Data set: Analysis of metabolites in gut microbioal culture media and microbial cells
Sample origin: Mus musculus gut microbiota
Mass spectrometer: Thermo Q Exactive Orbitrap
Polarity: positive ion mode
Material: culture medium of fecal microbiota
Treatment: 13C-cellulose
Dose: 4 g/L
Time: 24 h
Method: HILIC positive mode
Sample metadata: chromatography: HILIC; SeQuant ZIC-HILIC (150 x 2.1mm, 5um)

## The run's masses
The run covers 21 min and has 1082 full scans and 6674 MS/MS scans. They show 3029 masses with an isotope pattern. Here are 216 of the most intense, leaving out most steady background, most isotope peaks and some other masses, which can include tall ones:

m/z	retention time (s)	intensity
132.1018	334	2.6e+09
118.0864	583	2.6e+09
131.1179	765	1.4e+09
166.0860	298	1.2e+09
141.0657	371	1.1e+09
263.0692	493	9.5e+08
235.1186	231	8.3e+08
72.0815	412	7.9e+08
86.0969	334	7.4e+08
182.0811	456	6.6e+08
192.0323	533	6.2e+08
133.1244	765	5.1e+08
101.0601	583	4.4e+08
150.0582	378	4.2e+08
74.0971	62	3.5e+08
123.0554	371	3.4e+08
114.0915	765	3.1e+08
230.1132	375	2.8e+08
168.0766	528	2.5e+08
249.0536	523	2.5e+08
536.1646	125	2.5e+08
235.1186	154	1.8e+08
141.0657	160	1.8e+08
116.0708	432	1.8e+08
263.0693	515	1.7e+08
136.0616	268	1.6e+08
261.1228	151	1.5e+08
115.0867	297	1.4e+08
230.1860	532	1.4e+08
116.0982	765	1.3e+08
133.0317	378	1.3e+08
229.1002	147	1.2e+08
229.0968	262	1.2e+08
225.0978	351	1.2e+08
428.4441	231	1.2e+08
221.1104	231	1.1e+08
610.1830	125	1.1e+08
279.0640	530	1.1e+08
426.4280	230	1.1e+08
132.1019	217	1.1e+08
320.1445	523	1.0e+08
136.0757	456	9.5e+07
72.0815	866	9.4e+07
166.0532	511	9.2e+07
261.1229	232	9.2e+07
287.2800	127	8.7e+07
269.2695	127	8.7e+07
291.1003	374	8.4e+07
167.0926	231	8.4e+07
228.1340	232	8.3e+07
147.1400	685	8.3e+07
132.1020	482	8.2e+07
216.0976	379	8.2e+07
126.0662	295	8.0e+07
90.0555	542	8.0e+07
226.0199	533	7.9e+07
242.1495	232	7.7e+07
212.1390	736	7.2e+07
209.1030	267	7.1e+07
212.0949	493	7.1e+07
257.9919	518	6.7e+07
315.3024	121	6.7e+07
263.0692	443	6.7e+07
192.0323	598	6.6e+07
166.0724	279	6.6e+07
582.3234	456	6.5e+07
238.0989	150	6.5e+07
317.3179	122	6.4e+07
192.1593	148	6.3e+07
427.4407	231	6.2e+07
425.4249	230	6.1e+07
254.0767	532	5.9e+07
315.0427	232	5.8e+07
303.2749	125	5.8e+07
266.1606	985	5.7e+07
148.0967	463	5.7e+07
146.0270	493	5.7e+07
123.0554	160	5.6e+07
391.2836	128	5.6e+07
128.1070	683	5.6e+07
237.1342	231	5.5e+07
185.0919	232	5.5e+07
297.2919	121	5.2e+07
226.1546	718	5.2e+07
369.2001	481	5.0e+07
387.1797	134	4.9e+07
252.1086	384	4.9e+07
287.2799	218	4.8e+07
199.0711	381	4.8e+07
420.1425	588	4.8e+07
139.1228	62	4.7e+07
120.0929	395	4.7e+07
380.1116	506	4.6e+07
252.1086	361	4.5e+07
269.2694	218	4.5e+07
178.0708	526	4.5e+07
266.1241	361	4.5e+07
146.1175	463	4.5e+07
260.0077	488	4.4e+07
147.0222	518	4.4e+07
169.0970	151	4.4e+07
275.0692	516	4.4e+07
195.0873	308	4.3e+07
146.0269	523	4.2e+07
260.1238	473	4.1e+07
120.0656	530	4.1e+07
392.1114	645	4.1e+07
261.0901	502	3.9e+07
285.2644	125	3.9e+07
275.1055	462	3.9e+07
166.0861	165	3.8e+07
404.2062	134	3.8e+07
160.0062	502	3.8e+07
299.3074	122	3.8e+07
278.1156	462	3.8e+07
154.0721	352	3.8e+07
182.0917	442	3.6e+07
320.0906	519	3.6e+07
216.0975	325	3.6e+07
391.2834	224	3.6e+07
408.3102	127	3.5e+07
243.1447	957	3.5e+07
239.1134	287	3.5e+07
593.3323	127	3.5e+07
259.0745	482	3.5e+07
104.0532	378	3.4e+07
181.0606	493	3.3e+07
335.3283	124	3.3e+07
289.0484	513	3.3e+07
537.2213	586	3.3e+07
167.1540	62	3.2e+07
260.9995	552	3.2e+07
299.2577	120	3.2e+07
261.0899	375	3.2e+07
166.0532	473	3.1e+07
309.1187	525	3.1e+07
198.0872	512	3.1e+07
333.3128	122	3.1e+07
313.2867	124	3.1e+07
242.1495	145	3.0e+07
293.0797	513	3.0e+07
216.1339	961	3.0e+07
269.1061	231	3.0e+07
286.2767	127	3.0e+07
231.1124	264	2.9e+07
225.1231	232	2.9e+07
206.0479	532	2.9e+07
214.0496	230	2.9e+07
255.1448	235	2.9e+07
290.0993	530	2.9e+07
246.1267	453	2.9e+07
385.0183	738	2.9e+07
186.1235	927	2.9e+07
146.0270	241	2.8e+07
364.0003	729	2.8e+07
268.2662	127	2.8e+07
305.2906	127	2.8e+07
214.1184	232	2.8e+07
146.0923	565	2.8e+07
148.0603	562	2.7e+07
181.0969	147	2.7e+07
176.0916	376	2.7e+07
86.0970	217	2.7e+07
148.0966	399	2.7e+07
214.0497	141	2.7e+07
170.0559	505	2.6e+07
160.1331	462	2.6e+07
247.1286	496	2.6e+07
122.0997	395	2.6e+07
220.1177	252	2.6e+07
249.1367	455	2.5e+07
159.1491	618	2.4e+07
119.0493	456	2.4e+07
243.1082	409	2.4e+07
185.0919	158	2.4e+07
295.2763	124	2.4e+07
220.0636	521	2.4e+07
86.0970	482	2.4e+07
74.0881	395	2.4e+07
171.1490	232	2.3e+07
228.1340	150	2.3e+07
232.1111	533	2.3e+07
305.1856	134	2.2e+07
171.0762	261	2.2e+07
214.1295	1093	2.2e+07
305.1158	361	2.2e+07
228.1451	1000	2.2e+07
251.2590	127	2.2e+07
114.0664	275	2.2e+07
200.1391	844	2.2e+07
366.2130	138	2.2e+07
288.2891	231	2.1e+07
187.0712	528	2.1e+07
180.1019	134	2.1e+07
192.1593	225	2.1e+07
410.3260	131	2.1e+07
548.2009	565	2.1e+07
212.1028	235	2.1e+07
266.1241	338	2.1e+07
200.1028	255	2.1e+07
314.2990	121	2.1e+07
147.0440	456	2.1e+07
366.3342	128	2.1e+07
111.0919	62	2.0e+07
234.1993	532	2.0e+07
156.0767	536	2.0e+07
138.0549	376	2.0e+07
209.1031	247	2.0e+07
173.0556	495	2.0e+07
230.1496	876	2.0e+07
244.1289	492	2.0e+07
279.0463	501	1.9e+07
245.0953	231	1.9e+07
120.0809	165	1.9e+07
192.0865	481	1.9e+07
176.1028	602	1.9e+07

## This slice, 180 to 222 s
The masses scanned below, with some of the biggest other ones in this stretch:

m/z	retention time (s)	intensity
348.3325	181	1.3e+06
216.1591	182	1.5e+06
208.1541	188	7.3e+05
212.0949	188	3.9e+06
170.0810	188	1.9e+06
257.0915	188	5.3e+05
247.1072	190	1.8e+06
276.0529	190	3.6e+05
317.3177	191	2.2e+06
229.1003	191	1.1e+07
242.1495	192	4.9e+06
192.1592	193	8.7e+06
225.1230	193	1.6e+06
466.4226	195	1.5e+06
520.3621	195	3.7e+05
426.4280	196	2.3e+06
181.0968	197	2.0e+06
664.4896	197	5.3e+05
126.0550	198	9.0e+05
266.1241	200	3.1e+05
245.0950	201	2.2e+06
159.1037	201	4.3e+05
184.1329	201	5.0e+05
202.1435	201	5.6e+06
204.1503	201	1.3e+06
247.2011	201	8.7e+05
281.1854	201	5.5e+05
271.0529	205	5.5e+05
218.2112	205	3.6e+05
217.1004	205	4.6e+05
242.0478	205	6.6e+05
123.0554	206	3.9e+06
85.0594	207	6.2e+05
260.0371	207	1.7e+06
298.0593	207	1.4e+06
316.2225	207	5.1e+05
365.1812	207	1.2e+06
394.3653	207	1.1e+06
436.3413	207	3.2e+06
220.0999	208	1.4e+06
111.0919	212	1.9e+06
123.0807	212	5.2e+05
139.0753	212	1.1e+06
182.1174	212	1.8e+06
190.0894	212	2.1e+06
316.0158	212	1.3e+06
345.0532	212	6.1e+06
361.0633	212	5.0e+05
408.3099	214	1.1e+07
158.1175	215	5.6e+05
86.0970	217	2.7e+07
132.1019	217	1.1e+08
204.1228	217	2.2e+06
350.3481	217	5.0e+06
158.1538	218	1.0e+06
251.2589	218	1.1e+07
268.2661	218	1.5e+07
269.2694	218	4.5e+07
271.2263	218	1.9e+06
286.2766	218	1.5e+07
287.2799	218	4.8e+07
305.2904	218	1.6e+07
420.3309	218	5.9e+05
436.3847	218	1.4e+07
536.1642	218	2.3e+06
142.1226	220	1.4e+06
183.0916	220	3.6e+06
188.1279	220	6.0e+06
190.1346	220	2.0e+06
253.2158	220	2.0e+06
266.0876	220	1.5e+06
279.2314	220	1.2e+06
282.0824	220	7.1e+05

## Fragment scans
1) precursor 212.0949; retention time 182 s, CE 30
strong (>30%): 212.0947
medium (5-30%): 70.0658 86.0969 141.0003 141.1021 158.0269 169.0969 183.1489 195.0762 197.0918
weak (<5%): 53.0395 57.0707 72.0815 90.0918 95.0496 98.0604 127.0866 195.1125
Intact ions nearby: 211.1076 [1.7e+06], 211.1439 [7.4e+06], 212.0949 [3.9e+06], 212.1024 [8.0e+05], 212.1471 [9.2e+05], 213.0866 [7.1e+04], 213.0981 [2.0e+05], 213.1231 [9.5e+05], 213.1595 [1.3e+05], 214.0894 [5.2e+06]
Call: Best ion formula, uncertain: C7H18NO4S+. The call may need more than this one scan.

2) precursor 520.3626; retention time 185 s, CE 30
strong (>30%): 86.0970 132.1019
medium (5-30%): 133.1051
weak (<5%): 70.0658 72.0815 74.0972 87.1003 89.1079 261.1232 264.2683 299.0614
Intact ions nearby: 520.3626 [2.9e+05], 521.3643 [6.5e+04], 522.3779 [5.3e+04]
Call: Best ion formula, uncertain: C30H50NO6+.
Peaks:
- 132.1019 C6H14NO2+
- 86.0970 C5H12N+

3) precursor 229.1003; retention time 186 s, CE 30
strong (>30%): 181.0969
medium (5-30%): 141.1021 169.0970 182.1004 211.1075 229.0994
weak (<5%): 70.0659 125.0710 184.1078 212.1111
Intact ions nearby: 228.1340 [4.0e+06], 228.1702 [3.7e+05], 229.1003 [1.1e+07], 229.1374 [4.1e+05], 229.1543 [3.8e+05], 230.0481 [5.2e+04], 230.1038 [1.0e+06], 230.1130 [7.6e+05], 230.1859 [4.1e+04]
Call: Likely formula C10H16N2O2S ([M+H]+, ion C10H17N2O2S+). Class: Carboxylic acids and derivatives.
Candidates for C10H16N2O2S [M+H]+, with the chance of each:
- cyclo(methionylpropyl), CSCCC1NC(=O)C2CCCN2C1=O (0.31)
- something else (0.69)
Peaks:
- 229.0994 C10H17N2O2S+ precursor
- 181.0969 C9H13N2O2+ loss of CH4S
- 169.0970 C8H13N2O2+ loss of C2H4S
- 141.1021 C7H13N2O+ loss of C3H4OS

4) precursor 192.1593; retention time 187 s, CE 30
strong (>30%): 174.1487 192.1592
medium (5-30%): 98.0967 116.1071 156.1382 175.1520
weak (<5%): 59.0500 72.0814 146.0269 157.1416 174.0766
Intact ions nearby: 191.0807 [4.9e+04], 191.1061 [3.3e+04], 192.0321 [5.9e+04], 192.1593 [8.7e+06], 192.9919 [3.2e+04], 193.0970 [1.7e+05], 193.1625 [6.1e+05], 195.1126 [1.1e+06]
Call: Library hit: Triisopropanolamine; C9H21NO3; [M+H]+; CC(O)CN(CC(C)O)CC(C)O. Stereochemistry is not determined.
Peaks:
- 192.1592 C9H22NO3+ precursor
- 174.1487 C9H20NO2+ loss of H2O
- 156.1382 C9H18NO+ loss of 2 H2O
- 116.1071 C6H14NO+ loss of C3H8O2
- 98.0967 C6H12N+
- 59.0500 C3H7O+

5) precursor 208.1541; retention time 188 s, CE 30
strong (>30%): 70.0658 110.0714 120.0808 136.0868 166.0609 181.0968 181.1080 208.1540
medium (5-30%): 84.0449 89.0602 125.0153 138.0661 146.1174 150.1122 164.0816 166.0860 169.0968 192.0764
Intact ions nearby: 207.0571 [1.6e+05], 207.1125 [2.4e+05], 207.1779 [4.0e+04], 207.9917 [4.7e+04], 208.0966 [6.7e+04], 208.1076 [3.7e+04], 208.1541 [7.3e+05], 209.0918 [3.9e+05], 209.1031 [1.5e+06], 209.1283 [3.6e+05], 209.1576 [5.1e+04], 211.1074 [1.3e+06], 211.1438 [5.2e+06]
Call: Likely formula C9H21NO4 ([M+H]+, ion C9H22NO4+).

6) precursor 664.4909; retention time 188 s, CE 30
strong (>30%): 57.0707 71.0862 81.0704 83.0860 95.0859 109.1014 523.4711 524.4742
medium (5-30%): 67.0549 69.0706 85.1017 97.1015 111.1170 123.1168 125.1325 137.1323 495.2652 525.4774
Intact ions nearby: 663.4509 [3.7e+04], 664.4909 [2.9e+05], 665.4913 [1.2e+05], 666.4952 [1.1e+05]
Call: [M+H]+ of PE 30:0, C35H70NO8P (rule-based lipid annotation). Sum composition; the individual chains are not resolved.
Peaks:
- 523.4711 C33H63O4+
- 137.1323 C10H17+
- 125.1325 C9H17+
- 123.1168 C9H15+
- 111.1170 C8H15+
- 109.1014 C8H13+
- 97.1015 C7H13+
- 95.0859 C7H11+
- 85.1017 C6H13+
- 83.0860 C6H11+
- 81.0704 C6H9+
- 71.0862 C5H11+
- 69.0706 C5H9+
- 67.0549 C5H7+
- 57.0707 C4H9+

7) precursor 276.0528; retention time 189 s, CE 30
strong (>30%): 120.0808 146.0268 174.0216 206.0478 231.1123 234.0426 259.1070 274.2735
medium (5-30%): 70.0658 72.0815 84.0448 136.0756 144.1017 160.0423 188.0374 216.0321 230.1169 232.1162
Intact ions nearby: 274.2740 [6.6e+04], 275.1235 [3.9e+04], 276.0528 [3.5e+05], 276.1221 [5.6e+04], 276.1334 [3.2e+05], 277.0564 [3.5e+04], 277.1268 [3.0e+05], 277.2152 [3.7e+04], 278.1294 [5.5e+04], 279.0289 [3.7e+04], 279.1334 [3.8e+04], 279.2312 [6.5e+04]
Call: Losses from the precursor: C2H2O to 234.0426. Low-mass fragments fit 120.0808 C8H10N+, 84.0448 C4H6NO+, 72.0815 C4H10N+, 70.0658 C4H8N+. Possible markers: 120.0808 (phenylalanine immonium). The spectrum may be mixed.

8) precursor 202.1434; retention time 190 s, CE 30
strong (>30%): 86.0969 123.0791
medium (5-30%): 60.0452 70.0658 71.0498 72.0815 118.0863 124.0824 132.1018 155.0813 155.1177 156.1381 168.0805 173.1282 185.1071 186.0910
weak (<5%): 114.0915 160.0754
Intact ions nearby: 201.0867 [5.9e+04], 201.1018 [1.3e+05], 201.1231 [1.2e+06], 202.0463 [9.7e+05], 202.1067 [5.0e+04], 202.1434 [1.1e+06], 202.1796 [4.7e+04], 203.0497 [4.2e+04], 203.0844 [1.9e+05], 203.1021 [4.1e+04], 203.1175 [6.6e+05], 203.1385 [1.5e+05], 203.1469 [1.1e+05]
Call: Likely formula C10H19NO3 ([M+H]+, ion C10H20NO3+). The spectrum may be mixed.

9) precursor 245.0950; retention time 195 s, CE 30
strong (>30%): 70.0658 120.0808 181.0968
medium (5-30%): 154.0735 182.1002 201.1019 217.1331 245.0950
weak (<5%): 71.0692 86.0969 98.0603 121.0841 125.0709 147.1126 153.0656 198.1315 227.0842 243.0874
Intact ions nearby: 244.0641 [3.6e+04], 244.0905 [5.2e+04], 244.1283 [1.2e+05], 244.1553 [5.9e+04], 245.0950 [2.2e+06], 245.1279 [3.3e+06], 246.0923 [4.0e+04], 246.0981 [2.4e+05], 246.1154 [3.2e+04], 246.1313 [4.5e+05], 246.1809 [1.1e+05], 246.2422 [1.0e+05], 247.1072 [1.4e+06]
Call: Tentatively Cyclo(L-Pro-OMet), C[S+]([O-])CCC1NC(=O)C2CCCN2C1=O or a related isomer (C10H16N2O3S, [M+H]+). The spectrum may be mixed.
Peaks:
- 245.0950 C10H17N2O3S+ precursor
- 181.0968 C9H13N2O2+ loss of CH4OS
- 125.0709 C6H9N2O+
- 120.0808 C8H10N+
- 98.0603 C5H8NO+
- 70.0658 C4H8N+

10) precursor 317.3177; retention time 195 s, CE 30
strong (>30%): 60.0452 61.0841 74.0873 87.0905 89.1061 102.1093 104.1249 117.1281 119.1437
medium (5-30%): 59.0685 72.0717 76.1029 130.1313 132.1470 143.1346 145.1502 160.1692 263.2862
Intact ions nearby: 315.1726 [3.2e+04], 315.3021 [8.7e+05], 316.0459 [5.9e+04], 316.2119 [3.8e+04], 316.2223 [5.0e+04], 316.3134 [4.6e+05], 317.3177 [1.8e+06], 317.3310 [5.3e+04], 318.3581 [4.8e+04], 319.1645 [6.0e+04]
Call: Losses from the precursor: 3 H2O to 263.2862. Low-mass fragments fit 160.1692 C9H22NO+, 117.1281 C7H17O+, 60.0452 C2H6NO+.

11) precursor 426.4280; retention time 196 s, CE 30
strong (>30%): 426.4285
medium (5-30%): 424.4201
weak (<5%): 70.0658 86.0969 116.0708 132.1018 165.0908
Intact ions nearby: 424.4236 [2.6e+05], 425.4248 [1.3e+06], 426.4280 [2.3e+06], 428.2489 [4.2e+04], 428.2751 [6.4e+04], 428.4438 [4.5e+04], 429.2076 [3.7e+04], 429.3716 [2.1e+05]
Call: Low-mass fragments fit 116.0708 C5H10NO2+, 86.0969 C5H12N+, 70.0658 C4H8N+. Possible markers: 86.0969 (leucine or isoleucine immonium).

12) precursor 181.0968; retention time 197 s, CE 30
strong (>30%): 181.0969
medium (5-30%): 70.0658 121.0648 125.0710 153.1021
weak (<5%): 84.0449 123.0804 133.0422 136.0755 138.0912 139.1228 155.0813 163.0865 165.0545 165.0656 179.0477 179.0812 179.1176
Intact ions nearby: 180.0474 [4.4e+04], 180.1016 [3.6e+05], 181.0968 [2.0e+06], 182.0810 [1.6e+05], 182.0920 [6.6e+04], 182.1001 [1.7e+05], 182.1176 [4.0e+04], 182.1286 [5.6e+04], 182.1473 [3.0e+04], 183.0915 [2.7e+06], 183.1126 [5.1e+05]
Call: Composition C9H13N2O2+; not identified further.
Peaks:
- 181.0969 C9H13N2O2+ precursor
- 165.0656 C8H9N2O2+ loss of CH4
- 163.0865 C9H11N2O+ loss of H2O
- 155.0813 C7H11N2O2+ loss of C2H2
- 153.1021 C8H13N2O+ loss of CO
- 138.0912 C8H12NO+ loss of HNCO
- 136.0755 C8H10NO+ loss of CH3NO
- 125.0710 C6H9N2O+ loss of C3H4O
- 123.0804 C8H11O+ loss of CH2N2O
- 121.0648 C8H9O+ loss of CH4N2O
- 84.0449 C4H6NO+ loss of C5H7NO
- 70.0658 C4H8N+

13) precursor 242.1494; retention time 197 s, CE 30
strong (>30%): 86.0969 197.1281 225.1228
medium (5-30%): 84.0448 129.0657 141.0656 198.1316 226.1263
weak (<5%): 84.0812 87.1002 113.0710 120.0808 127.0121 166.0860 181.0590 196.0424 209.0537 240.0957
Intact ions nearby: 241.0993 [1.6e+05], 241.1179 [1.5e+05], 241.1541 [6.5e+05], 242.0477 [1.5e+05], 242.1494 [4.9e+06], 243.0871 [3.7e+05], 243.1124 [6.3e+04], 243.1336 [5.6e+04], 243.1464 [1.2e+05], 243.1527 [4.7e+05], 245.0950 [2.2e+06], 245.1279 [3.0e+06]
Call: Tentatively CC(C)CC1NC(=O)C(CCC(N)=O)NC1=O or a related isomer (C11H19N3O3, [M+H]+). Class: Carboxylic acids and derivatives.
Peaks:
- 225.1228 C11H17N2O3+ loss of NH3
- 197.1281 C10H17N2O2+ loss of CH3NO
- 141.0656 C6H9N2O2+
- 129.0657 C5H9N2O2+
- 120.0808 C8H10N+
- 86.0969 C5H12N+
- 84.0448 C4H6NO+

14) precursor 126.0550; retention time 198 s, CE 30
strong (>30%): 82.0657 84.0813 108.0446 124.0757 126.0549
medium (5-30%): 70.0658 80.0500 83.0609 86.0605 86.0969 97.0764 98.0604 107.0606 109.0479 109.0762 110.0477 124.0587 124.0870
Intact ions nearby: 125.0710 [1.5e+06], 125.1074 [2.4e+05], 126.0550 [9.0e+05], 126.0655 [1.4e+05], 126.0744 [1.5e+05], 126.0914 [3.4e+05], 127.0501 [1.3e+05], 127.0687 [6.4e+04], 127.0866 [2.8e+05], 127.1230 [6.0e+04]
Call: Likely formula C6H7NO2 ([M+H]+, ion C6H8NO2+).

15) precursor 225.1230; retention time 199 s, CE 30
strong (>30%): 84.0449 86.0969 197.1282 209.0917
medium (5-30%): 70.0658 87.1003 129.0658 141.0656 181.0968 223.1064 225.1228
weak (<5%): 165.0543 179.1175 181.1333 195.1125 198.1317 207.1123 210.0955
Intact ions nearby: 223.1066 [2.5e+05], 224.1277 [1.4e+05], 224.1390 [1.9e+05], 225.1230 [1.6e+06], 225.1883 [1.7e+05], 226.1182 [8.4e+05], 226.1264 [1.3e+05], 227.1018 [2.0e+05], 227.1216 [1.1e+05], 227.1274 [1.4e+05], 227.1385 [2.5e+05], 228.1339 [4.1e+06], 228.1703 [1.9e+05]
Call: Composition C11H17N2O3+; not identified further.
Peaks:
- 225.1228 C11H17N2O3+ precursor
- 209.0917 C10H13N2O3+ loss of CH4
- 197.1282 C10H17N2O2+ loss of CO
- 181.0968 C9H13N2O2+ loss of C2H4O
- 141.0656 C6H9N2O2+ loss of C5H8O
- 129.0658 C5H9N2O2+ loss of C6H8O
- 86.0969 C5H12N+
- 84.0449 C4H6NO+
- 70.0658 C4H8N+

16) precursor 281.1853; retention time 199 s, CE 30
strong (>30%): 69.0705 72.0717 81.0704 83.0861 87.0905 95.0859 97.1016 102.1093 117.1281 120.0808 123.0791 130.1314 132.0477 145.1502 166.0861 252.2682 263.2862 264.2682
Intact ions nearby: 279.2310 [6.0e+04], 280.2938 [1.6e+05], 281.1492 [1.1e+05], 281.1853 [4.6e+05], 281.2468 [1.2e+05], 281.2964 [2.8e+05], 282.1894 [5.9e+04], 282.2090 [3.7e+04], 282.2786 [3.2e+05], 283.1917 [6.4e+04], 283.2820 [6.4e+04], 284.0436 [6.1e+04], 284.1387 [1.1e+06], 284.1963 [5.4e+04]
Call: Best ion formula, uncertain: C15H25N2O3+. The call may need more than this one scan. The spectrum may be mixed.
Peaks:
- 166.0861 C9H12NO2+
- 120.0808 C8H10N+
- 117.1281 C7H17O+
- 97.1016 C7H13+
- 95.0859 C7H11+
- 83.0861 C6H11+
- 81.0704 C6H9+
- 69.0705 C5H9+

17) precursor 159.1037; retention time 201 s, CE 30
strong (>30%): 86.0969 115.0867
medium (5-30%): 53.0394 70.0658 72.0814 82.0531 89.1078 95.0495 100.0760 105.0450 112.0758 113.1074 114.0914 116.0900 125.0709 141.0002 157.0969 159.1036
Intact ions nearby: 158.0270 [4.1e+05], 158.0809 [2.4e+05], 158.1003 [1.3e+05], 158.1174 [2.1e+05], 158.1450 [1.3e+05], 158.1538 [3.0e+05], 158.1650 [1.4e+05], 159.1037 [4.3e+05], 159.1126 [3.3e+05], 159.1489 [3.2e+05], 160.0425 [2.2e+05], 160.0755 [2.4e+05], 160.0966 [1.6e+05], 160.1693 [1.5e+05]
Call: Low-mass fragments fit 53.0394 C4H5+. The spectrum may be mixed.

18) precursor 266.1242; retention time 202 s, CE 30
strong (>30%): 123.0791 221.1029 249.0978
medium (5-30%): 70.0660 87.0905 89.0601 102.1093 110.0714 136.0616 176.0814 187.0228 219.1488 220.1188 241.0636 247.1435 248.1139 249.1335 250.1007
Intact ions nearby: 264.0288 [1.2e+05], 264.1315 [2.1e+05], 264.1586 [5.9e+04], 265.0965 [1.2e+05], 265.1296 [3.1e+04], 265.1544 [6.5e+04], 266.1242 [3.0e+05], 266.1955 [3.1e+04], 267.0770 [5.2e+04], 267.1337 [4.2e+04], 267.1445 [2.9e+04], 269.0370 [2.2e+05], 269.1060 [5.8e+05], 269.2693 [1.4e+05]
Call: Best ion formula, uncertain: C11H16N5O3+.
Peaks:
- 249.0978 C11H13N4O3+ loss of NH3
- 248.1139 C11H14N5O2+ loss of H2O
- 221.1029 C10H13N4O2+ loss of CH3NO
- 220.1188 C10H14N5O+ loss of CH2O2
- 176.0814 C9H10N3O+ loss of C2H6N2O2
- 136.0616 C5H6N5+
- 123.0791 C6H9N3+•
- 110.0714 C5H8N3+
- 70.0660 C4H8N+

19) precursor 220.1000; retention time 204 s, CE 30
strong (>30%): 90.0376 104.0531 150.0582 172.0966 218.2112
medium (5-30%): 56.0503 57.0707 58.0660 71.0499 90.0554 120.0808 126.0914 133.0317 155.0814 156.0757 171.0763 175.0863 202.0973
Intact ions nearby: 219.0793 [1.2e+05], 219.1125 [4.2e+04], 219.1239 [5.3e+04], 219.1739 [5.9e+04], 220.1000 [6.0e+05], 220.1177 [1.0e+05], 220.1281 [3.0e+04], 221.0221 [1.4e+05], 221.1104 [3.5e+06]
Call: [M+H]+ of C9H17NO3S, probably Met-C4:0, CCCC(=O)NC(CCSC)C(=O)O.
Candidates for C9H17NO3S [M+H]+, with the chance of each:
- Met-C4:0, CCCC(=O)NC(CCSC)C(=O)O (0.75)
- something else (0.25)
Peaks:
- 172.0966 C8H14NO3+ loss of CH4S
- 150.0582 C5H12NO2S+ (*NC(CCSC)C(=O)O)
- 133.0317 C5H9O2S+ (*C(CCSC)C(=O)O)
- 126.0914 C7H12NO+ loss of C2H6O2S
- 120.0808 C8H10N+
- 104.0531 C4H10NS+
- 90.0554 C3H8NO2+
- 90.0376 C3H8NS+
- 71.0499 C4H7O+ (*C(=O)CCC)
- 58.0660 C3H8N+
- 57.0707 C4H9+
- 56.0503 C3H6N+

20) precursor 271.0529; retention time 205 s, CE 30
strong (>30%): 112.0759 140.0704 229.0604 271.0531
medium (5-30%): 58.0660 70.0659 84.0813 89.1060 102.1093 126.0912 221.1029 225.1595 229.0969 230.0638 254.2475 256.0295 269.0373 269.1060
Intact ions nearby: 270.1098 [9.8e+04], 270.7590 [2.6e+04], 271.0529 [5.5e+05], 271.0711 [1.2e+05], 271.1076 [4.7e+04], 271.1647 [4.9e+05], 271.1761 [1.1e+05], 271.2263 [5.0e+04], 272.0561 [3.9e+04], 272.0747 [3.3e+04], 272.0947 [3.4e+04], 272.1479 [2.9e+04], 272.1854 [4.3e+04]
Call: Low-mass fragments fit 70.0659 C4H8N+, 58.0660 C3H8N+. The spectrum may be mixed.

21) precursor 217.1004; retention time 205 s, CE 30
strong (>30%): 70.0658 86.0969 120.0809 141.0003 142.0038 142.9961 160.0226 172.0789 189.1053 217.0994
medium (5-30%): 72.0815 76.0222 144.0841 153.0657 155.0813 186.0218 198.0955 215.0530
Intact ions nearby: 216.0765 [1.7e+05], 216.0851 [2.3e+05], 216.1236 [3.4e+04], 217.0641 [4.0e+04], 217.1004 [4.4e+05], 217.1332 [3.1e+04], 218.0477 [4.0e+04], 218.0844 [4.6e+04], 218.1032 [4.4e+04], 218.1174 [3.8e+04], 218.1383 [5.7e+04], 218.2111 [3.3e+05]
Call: Losses from the precursor: CO to 189.1053, CH3NO to 172.0789. Low-mass fragments fit 86.0969 C5H12N+, 72.0815 C4H10N+, 70.0658 C4H8N+. Possible markers: 86.0969 (leucine or isoleucine immonium), 70.0658 (proline immonium).

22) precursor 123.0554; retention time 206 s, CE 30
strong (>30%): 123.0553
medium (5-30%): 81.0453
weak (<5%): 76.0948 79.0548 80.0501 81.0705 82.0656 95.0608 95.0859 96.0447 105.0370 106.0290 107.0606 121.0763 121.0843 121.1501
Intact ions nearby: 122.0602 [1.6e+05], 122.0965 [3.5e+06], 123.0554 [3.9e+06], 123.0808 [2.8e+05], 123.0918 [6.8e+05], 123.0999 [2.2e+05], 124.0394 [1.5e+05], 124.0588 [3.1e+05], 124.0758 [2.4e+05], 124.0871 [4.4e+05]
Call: Likely formula C6H6N2O ([M+H]+, ion C6H7N2O+).
Peaks:
- 123.0553 C6H7N2O+ precursor
- 106.0290 C6H4NO+ loss of NH3
- 96.0447 C5H6NO+ loss of HCN
- 95.0608 C5H7N2+ loss of CO
- 81.0453 C4H5N2+ loss of C2H2O
- 80.0501 C5H6N+ loss of HNCO

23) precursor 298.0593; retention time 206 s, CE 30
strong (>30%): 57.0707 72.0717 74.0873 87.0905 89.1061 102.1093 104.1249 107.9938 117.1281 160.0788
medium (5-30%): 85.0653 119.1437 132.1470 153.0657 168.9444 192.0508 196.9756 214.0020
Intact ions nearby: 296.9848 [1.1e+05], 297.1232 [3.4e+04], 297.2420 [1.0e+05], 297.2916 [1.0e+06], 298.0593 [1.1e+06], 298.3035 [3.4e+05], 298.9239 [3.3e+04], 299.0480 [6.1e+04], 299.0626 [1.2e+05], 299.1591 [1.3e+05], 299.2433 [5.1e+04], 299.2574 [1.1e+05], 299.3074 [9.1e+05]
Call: Low-mass fragments fit 85.0653 C5H9O+, 57.0707 C4H9+. The spectrum may be mixed.

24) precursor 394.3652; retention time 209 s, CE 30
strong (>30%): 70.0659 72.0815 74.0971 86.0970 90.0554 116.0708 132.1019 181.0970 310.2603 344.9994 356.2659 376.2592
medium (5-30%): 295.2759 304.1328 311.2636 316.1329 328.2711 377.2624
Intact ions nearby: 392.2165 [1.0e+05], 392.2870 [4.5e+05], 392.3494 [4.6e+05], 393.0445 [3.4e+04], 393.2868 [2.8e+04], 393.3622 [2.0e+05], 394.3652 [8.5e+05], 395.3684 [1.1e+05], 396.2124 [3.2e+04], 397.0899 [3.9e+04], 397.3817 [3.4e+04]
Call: Low-mass fragments fit 116.0708 C5H10NO2+, 90.0554 C3H8NO2+, 86.0970 C5H12N+, 74.0971 C4H12N+, 72.0815 C4H10N+, 70.0659 C4H8N+. Possible markers: 86.0970 (leucine or isoleucine immonium), 70.0659 (proline immonium).

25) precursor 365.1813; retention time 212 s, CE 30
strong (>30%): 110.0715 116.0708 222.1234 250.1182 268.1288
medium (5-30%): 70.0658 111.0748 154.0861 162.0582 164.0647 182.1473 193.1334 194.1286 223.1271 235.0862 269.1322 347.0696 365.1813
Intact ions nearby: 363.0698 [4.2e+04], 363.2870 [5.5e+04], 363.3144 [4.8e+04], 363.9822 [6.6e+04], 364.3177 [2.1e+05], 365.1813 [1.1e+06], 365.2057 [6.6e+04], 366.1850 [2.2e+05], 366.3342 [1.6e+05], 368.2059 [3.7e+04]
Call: Likely formula C17H24N4O5 ([M+H]+, ion C17H25N4O5+). Class: Carboxylic acids and derivatives.
Peaks:
- 365.1813 C17H25N4O5+ precursor
- 268.1288 C12H18N3O4+ loss of C5H7NO
- 250.1182 C12H16N3O3+
- 235.0862 C15H11N2O+
- 222.1234 C11H16N3O2+
- 194.1286 C10H16N3O+
- 193.1334 C11H17N2O+
- 154.0861 C8H12NO2+
- 116.0708 C5H10NO2+
- 110.0715 C5H8N3+
- 70.0658 C4H8N+

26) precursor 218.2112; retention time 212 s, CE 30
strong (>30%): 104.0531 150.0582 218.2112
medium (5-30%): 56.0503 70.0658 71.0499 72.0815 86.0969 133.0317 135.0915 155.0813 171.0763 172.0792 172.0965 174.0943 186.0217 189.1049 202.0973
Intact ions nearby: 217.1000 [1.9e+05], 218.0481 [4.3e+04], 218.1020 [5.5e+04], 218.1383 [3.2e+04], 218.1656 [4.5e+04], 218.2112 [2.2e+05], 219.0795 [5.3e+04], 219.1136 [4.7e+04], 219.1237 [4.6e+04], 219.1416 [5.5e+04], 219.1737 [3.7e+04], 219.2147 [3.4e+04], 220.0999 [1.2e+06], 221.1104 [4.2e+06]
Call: Best ion formula, uncertain: C12H28NO2+. Much of the strong signal is not assigned to this ion.

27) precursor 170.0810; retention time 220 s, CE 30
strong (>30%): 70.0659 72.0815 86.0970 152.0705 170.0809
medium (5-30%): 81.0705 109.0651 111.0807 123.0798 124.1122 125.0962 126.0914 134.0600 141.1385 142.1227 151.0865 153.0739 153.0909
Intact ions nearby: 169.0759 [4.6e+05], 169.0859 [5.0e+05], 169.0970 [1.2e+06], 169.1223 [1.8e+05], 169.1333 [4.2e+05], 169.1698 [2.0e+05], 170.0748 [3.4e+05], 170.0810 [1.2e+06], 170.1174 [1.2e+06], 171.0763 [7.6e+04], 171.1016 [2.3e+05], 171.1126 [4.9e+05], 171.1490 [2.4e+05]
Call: Composition C8H12NO3+; not identified further.
Candidates for C8H11NO3 [M+H]+, with the chance of each:
- pyridoxine, Cc1ncc(CO)c(CO)c1O (0.25)
- 4-(3,4-dihydro-2H-pyran-5-yl)-1,3-oxazolidin-2-one, O=C1NC(C2=COCCC2)CO1 (0.03)
- something else (0.72)
Peaks:
- 170.0809 C8H12NO3+ precursor
- 152.0705 C8H10NO2+ loss of H2O
- 134.0600 C8H8NO+ loss of 2 H2O
- 126.0914 C7H12NO+ loss of CO2
- 111.0807 C7H11O+ loss of CHNO2
- 109.0651 C7H9O+ loss of CH3NO2
- 86.0970 C5H12N+ loss of C3O3
- 81.0705 C6H9+ loss of C2H3NO3
- 72.0815 C4H10N+ loss of C4H2O3
- 70.0659 C4H8N+

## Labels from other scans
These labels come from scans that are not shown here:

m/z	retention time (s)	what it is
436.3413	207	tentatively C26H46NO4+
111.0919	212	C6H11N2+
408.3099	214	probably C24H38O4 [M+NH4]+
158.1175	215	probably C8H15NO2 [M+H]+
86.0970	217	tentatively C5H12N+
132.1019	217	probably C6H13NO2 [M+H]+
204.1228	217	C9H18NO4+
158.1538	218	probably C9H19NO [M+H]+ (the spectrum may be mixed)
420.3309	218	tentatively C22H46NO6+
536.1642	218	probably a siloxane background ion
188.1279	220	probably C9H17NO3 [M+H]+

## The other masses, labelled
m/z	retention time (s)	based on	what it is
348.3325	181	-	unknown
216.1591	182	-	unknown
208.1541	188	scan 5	probably C9H21NO4 [M+H]+
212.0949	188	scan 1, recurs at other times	tentatively C7H18NO4S+ (perhaps background, or a peak's tail)
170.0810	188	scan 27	C8H12NO3+
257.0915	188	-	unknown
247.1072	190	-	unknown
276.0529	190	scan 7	unknown
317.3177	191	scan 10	unknown
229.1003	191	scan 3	probably C10H16N2O2S [M+H]+
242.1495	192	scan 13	tentatively CC(C)CC1NC(=O)C(CCC(N)=O)NC1=O or an isomer, C11H19N3O3 [M+H]+
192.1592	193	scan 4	putatively Triisopropanolamine, C9H21NO3 [M+H]+, usually a lab contaminant
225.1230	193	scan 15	C11H17N2O3+
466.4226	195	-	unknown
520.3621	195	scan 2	tentatively C30H50NO6+
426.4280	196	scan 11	unknown
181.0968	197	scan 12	C9H13N2O2+
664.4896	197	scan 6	PE 30:0, C35H70NO8P [M+H]+
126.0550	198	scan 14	probably C6H7NO2 [M+H]+
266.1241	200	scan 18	tentatively C11H16N5O3+
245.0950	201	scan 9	tentatively Cyclo(L-Pro-OMet) or an isomer, C10H16N2O3S [M+H]+ (the spectrum may be mixed)
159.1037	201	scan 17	unknown
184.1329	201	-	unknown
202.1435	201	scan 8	probably C10H19NO3 [M+H]+ (the spectrum may be mixed)
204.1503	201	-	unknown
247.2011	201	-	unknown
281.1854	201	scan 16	tentatively C15H25N2O3+ (the spectrum may be mixed)
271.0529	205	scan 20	unknown
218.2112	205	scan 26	tentatively C12H28NO2+ (the spectrum may be mixed)
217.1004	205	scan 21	unknown
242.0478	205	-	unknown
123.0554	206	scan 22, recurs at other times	probably C6H6N2O [M+H]+ (perhaps background, or a peak's tail)
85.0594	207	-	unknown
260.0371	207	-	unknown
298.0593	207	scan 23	unknown
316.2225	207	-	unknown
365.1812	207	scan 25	probably C17H24N4O5 [M+H]+
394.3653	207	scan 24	unknown
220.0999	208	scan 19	likely Met-C4:0, C9H17NO3S [M+H]+
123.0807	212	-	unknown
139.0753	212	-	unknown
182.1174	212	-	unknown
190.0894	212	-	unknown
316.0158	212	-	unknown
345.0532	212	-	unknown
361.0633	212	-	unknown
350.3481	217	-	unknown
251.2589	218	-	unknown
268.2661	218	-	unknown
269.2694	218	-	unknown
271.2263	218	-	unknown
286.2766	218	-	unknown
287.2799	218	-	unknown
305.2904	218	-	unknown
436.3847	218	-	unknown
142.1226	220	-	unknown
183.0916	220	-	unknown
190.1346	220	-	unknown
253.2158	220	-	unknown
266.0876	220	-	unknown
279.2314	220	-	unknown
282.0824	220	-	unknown